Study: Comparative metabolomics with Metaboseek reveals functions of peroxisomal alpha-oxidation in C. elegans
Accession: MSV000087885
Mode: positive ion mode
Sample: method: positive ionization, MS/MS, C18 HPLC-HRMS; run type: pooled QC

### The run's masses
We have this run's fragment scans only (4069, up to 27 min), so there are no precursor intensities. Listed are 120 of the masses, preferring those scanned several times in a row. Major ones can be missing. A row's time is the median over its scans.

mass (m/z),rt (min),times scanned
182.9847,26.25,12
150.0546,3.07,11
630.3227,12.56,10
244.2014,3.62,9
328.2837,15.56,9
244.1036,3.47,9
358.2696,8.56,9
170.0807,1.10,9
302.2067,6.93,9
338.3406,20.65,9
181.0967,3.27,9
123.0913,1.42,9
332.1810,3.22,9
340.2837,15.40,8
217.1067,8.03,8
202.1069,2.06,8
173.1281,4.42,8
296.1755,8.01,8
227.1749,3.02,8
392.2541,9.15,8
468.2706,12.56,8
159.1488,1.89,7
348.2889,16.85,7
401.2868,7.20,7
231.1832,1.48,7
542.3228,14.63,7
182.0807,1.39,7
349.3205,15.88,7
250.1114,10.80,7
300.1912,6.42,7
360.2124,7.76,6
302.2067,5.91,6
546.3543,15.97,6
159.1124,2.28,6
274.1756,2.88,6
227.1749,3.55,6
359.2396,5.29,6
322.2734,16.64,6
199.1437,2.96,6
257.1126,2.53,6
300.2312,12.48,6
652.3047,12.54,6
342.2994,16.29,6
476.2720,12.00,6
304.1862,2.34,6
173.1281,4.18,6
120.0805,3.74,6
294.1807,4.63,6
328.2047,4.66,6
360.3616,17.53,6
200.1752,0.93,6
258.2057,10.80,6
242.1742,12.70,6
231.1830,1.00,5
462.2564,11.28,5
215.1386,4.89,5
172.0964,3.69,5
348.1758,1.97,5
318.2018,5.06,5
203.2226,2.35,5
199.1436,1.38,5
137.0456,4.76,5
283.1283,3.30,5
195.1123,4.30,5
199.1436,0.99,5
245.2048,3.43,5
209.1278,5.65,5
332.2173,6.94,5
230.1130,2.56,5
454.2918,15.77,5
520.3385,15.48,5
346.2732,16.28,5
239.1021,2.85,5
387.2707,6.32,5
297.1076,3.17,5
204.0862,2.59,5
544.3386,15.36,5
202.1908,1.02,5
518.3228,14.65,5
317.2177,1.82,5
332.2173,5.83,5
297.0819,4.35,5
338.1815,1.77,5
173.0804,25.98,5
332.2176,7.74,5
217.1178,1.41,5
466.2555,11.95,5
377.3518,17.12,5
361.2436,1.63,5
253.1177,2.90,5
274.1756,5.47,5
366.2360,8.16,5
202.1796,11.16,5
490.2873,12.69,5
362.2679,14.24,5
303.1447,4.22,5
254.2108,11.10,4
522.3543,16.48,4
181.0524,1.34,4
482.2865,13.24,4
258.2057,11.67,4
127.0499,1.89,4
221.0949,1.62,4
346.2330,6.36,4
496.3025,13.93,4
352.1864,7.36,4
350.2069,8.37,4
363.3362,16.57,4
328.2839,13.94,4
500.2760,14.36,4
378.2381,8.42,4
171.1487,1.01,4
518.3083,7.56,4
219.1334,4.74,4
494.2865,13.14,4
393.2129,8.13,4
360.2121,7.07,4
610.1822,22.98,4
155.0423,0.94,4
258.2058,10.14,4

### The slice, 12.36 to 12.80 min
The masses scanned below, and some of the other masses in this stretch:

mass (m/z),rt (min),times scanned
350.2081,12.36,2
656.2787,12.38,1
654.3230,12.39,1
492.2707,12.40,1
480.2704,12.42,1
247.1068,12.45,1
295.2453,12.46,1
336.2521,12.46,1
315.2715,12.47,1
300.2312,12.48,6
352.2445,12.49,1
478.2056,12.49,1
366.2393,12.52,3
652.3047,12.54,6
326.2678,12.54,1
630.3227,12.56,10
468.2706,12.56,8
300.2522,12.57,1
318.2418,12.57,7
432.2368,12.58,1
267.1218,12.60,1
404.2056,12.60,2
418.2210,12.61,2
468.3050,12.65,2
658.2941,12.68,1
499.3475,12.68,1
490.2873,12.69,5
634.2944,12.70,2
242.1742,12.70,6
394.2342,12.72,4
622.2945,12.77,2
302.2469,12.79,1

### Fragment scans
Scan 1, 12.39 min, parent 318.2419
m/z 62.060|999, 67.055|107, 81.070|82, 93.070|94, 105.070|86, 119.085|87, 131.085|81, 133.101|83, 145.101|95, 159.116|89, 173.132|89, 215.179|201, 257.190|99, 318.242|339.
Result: Level 3: NAE 18:5 | C20H31NO2 | [M+H]+. Double-bond position and branching are not determined.
Assigned peaks: 62.060 C2H8NO+ | 67.055 C5H7+ | 81.070 C6H9+ | 93.070 C7H9+ | 105.070 C8H9+ | 119.085 C9H11+ (C11H21NO2 lost) | 131.085 C10H11+ (C10H21NO2 lost) | 133.101 C10H13+ (C10H19NO2 lost) | 145.101 C11H13+ (C9H19NO2 lost) | 159.116 C12H15+ (C8H17NO2 lost) | 173.132 C13H17+ (C7H15NO2 lost) | 215.179 C16H23+ (C4H9NO2 lost) | 257.190 C18H25O+ (C2H7NO lost) | 318.242 precursor

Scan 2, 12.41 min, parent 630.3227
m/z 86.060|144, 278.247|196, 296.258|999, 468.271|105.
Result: Precursor loses C6H10O5 to 468.271. Small ions: 86.060 C4H8NO+.

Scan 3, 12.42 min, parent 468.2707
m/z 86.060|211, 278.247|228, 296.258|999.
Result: Tentative formulas, best first: C21H43NO8P+, score 0.64. Top candidate: [M+H]+ of C21H42NO8P. Under C21H43NO8P+: assigned ions: 296.258 C18H34NO2+, 278.247 C18H32NO+, 86.060 C4H8NO+.

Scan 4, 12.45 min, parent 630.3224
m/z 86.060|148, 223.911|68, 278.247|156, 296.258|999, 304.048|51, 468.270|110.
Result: Precursor loses C6H10O5 to 468.270. Small ions: 86.060 C4H8NO+.

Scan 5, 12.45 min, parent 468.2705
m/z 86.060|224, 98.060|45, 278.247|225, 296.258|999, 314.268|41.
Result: Small ions: 86.060 C4H8NO+. Tentative formulas, best first: C21H43NO8P+, score 0.39.

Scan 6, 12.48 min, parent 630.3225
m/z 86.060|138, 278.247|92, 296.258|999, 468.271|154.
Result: Precursor loses C6H10O5 to 468.271. Small ions: 86.060 C4H8NO+.

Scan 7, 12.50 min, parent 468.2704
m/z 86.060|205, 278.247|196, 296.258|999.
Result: Small ions: 86.060 C4H8NO+. Tentative formulas, best first: C21H43NO8P+, score 0.34.

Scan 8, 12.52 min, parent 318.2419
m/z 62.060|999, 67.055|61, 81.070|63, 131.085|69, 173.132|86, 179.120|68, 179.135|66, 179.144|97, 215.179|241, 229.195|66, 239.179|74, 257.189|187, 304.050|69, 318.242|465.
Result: Fragments are those of a N-acylethanolamine. Mass fits NAE 18:5, C20H31NO2, as [M+H]+.
Assigned peaks: 62.060 C2H8NO+ | 67.055 C5H7+ | 81.070 C6H9+ | 131.085 C10H11+ (C10H21NO2 lost) | 173.132 C13H17+ (C7H15NO2 lost) | 179.144 C12H19O+ (C8H13NO lost) | 215.179 C16H23+ (C4H9NO2 lost) | 229.195 C17H25+ (C3H7NO2 lost) | 239.179 C18H23+ | 257.189 C18H25O+ (C2H7NO lost) | 318.242 precursor

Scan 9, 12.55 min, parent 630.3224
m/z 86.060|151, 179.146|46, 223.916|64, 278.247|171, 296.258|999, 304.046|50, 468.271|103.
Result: Precursor loses C6H10O5 to 468.271. Small ions: 86.060 C4H8NO+.

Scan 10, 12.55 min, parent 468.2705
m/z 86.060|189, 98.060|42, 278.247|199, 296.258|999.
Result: Small ions: 86.060 C4H8NO+. Tentative formulas, best first: C21H43NO8P+, score 0.40.

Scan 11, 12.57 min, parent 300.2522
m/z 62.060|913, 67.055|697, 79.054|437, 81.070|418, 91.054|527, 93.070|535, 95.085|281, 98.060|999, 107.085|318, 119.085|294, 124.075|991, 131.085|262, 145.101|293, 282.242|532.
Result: Ion formula probably C17H34NO3+.
Assigned peaks: 62.060 C2H8NO+ | 67.055 C5H7+ | 79.054 C6H7+ | 81.070 C6H9+ | 91.054 C7H7+ | 93.070 C7H9+ | 95.085 C7H11+ | 98.060 C5H8NO+ | 107.085 C8H11+ | 119.085 C9H11+ | 124.075 C7H10NO+ | 131.085 C10H11+ | 145.101 C11H13+ | 282.242 C17H32NO2+ (H2O lost)

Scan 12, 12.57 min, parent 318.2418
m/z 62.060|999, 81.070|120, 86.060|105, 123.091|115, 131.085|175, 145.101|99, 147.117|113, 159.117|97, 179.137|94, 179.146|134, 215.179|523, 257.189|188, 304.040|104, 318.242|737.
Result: NAE 18:5, C20H31NO2, [M+H]+; N-acylethanolamine by its class-specific fragments. Double-bond position and branching are not determined.
Assigned peaks: 62.060 C2H8NO+ | 81.070 C6H9+ | 86.060 C4H8NO+ | 131.085 C10H11+ (C10H21NO2 lost) | 145.101 C11H13+ (C9H19NO2 lost) | 147.117 C11H15+ (C9H17NO2 lost) | 159.117 C12H15+ (C8H17NO2 lost) | 215.179 C16H23+ (C4H9NO2 lost) | 257.189 C18H25O+ (C2H7NO lost) | 318.242 precursor

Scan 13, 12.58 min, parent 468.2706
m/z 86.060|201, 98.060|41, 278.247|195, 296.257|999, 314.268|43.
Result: Tentative formulas, best first: C21H43NO8P+, score 0.55. Top candidate: [M+H]+ of C21H42NO8P. Under C21H43NO8P+: fragments: 314.268 C18H36NO3+, 296.257 C18H34NO2+, 278.247 C18H32NO+, 98.060 C5H8NO+, 86.060 C4H8NO+.

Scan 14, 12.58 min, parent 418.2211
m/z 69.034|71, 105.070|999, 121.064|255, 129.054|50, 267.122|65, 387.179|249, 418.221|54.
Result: Precursor loses CH5N to 387.179. Tentative formulas, best first: C23H32NO6+, score 0.83. Under C23H32NO6+: fragment formulas: 387.179 C22H27O6+, 267.122 C14H19O5+, 129.054 C6H9O3+, 121.064 C8H9O+, 105.070 C8H9+, 69.034 C4H5O+.

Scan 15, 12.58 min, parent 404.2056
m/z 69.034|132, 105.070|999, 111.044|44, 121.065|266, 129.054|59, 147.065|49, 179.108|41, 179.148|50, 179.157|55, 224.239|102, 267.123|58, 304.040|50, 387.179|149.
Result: C22H30NO6+; most likely C22H26O6 as [M+NH4]+. No structure assigned.
Assigned peaks: 69.034 C4H5O+ | 105.070 C8H9+ | 111.044 C6H7O2+ | 121.065 C8H9O+ | 129.054 C6H9O3+ | 147.065 C6H11O4+ | 267.123 C14H19O5+ (C8H11NO lost) | 387.179 C22H27O6+ (NH3 lost)
Ranked candidates for C22H26O6 [M+NH4]+: Cc1ccc(C2OC3COC(c4ccc(C)cc4)OC3C(C(O)CO)O2)cc1, p=47% | Cc1ccc(C2OCC(C(O)C(O)C3COC(c4ccc(C)cc4)O3)O2)cc1, p=9% | Cc1ccccc1C1OC2COC(c3ccccc3C)OC2C(C(O)CO)O1, p=4% | Cc1ccc(C2OCC(C3OC(c4ccc(C)cc4)OC3C(O)CO)O2)cc1, p=3% | something else, p=37%

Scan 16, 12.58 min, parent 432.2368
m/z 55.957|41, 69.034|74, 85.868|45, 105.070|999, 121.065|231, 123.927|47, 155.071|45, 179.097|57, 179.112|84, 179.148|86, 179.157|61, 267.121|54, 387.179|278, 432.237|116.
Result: Ion formula probably C24H34NO6+.
Assigned peaks: 69.034 C4H5O+ | 105.070 C8H9+ | 121.065 C8H9O+ | 387.179 C22H27O6+ (C2H7N lost) | 432.237 precursor

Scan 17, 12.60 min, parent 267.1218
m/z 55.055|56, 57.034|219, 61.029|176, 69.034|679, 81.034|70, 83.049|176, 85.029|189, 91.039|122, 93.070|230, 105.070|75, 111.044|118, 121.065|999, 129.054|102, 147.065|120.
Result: Ion formula C14H19O5+; adduct and structure open.
Assigned peaks: 55.055 C4H7+ | 57.034 C3H5O+ | 61.029 C2H5O2+ | 69.034 C4H5O+ (C10H14O4 lost) | 81.034 C5H5O+ (C9H14O4 lost) | 83.049 C5H7O+ (C9H12O4 lost) | 85.029 C4H5O2+ (C10H14O3 lost) | 91.039 C3H7O3+ (C11H12O2 lost) | 93.070 C7H9+ (C7H10O5 lost) | 105.070 C8H9+ (C6H10O5 lost) | 111.044 C6H7O2+ (C8H12O3 lost) | 121.065 C8H9O+ (C6H10O4 lost) | 129.054 C6H9O3+ (C8H10O2 lost) | 147.065 C6H11O4+ (C8H8O lost)
Ranked candidates for C14H20O6 [M+H-H2O]+: Cc1ccc(C2OC(CO)C(O)C(C(O)CO)O2)cc1, p=6% | Cc1ccc(C2OCC(O)C(C(O)C(O)CO)O2)cc1, p=6% | something else, p=88%

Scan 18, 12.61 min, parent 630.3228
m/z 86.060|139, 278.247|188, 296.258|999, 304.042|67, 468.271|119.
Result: Precursor loses C6H10O5 to 468.271. Small ions: 86.060 C4H8NO+.

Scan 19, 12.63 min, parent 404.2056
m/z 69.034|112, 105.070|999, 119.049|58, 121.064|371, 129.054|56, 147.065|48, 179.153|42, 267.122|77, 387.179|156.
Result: C22H30NO6+; most likely C22H26O6 as [M+NH4]+. No structure assigned.
Assigned peaks: 69.034 C4H5O+ | 105.070 C8H9+ | 119.049 C8H7O+ | 121.064 C8H9O+ | 129.054 C6H9O3+ | 147.065 C6H11O4+ | 267.122 C14H19O5+ (C8H11NO lost) | 387.179 C22H27O6+ (NH3 lost)
Ranked candidates for C22H26O6 [M+NH4]+: Cc1ccc(C2OC3COC(c4ccc(C)cc4)OC3C(C(O)CO)O2)cc1, p=47% | Cc1ccc(C2OCC(C(O)C(O)C3COC(c4ccc(C)cc4)O3)O2)cc1, p=9% | Cc1ccccc1C1OC2COC(c3ccccc3C)OC2C(C(O)CO)O1, p=4% | Cc1ccc(C2OCC(C3OC(c4ccc(C)cc4)OC3C(O)CO)O2)cc1, p=3% | something else, p=37%

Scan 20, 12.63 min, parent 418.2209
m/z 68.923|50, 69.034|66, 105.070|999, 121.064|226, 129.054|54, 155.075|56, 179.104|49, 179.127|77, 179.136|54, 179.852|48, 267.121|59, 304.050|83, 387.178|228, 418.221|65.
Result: Small ions: 129.054 C6H9O3+, 121.064 C8H9O+, 105.070 C8H9+. Tentative formulas, best first: C23H32NO6+, score 0.18.

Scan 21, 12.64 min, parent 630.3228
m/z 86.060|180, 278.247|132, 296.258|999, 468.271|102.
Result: Precursor loses C6H10O5 to 468.271. Small ions: 86.060 C4H8NO+.

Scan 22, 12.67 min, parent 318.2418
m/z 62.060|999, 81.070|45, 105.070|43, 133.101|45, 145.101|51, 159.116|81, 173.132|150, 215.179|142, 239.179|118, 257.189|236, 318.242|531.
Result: NAE 18:5, C20H31NO2, [M+H]+; N-acylethanolamine by its class-specific fragments.
Assigned peaks: 62.060 C2H8NO+ | 81.070 C6H9+ | 105.070 C8H9+ | 133.101 C10H13+ (C10H19NO2 lost) | 145.101 C11H13+ (C9H19NO2 lost) | 159.116 C12H15+ (C8H17NO2 lost) | 173.132 C13H17+ (C7H15NO2 lost) | 215.179 C16H23+ (C4H9NO2 lost) | 239.179 C18H23+ | 257.189 C18H25O+ (C2H7NO lost) | 318.242 precursor

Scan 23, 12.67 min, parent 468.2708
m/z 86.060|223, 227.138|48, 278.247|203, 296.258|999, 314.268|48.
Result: Ion formula probably C26H39NNaO5+. This spectrum alone may not be enough to confirm it.
Assigned peaks: 86.060 C4H8NO+ | 278.247 C18H32NO+ (C8H7NaO4 lost) | 296.258 C18H34NO2+ (C8H5NaO3 lost) | 314.268 C18H36NO3+ (C8H3NaO2 lost)

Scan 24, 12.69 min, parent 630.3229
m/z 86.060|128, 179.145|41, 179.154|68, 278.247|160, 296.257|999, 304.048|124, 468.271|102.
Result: Precursor loses C6H10O5 to 468.271. Small ions: 86.060 C4H8NO+.

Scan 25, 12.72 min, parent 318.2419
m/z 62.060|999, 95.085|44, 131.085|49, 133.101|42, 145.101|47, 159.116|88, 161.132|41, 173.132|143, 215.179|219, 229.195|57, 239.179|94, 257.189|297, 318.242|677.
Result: NAE 18:5, C20H31NO2, [M+H]+; N-acylethanolamine by its class-specific fragments.
Assigned peaks: 62.060 C2H8NO+ | 95.085 C7H11+ | 131.085 C10H11+ (C10H21NO2 lost) | 133.101 C10H13+ (C10H19NO2 lost) | 145.101 C11H13+ (C9H19NO2 lost) | 159.116 C12H15+ (C8H17NO2 lost) | 161.132 C12H17+ (C8H15NO2 lost) | 173.132 C13H17+ (C7H15NO2 lost) | 215.179 C16H23+ (C4H9NO2 lost) | 229.195 C17H25+ (C3H7NO2 lost) | 239.179 C18H23+ | 257.189 C18H25O+ (C2H7NO lost) | 318.242 precursor

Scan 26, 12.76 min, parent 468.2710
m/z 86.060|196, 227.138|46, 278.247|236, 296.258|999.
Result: Tentative formulas, best first: C21H43NO8P+, score 0.67. Top candidate: [M+H]+ of C21H42NO8P. Under C21H43NO8P+: assigned ions: 296.258 C18H34NO2+, 278.247 C18H32NO+, 86.060 C4H8NO+.

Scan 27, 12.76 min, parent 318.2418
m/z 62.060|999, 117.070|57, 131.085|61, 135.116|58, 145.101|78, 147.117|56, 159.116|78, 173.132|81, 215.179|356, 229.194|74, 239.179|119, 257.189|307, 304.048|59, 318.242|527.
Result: Lipid: NAE 18:5 (C20H31NO2, [M+H]+).
Assigned peaks: 62.060 C2H8NO+ | 117.070 C9H9+ | 131.085 C10H11+ (C10H21NO2 lost) | 135.116 C10H15+ (C10H17NO2 lost) | 145.101 C11H13+ (C9H19NO2 lost) | 147.117 C11H15+ (C9H17NO2 lost) | 159.116 C12H15+ (C8H17NO2 lost) | 173.132 C13H17+ (C7H15NO2 lost) | 215.179 C16H23+ (C4H9NO2 lost) | 229.194 C17H25+ (C3H7NO2 lost) | 239.179 C18H23+ | 257.189 C18H25O+ (C2H7NO lost) | 318.242 precursor

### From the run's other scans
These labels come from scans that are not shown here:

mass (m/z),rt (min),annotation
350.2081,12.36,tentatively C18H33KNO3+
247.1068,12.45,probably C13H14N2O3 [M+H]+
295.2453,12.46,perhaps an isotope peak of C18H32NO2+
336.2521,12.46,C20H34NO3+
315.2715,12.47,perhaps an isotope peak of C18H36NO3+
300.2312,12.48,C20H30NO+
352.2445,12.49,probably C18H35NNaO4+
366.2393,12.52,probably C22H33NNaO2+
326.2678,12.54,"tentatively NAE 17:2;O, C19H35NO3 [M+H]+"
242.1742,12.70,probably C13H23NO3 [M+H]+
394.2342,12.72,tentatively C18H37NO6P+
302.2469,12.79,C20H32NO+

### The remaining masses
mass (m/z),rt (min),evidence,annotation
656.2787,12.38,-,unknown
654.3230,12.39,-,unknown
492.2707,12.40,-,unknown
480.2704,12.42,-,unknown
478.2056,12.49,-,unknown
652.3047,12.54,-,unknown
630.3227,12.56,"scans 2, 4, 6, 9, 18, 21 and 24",unknown
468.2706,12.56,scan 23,tentatively C26H39NNaO5+
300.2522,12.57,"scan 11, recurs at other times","tentatively C17H34NO3+ (perhaps background, or a peak's tail)"
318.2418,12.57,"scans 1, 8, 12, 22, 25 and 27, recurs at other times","NAE 18:5, C20H31NO2 [M+H]+ (perhaps background, or a peak's tail)"
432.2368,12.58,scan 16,tentatively C24H34NO6+
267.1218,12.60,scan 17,C14H19O5+
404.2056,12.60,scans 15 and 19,probably C22H26O6 [M+NH4]+
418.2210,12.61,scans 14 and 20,unknown
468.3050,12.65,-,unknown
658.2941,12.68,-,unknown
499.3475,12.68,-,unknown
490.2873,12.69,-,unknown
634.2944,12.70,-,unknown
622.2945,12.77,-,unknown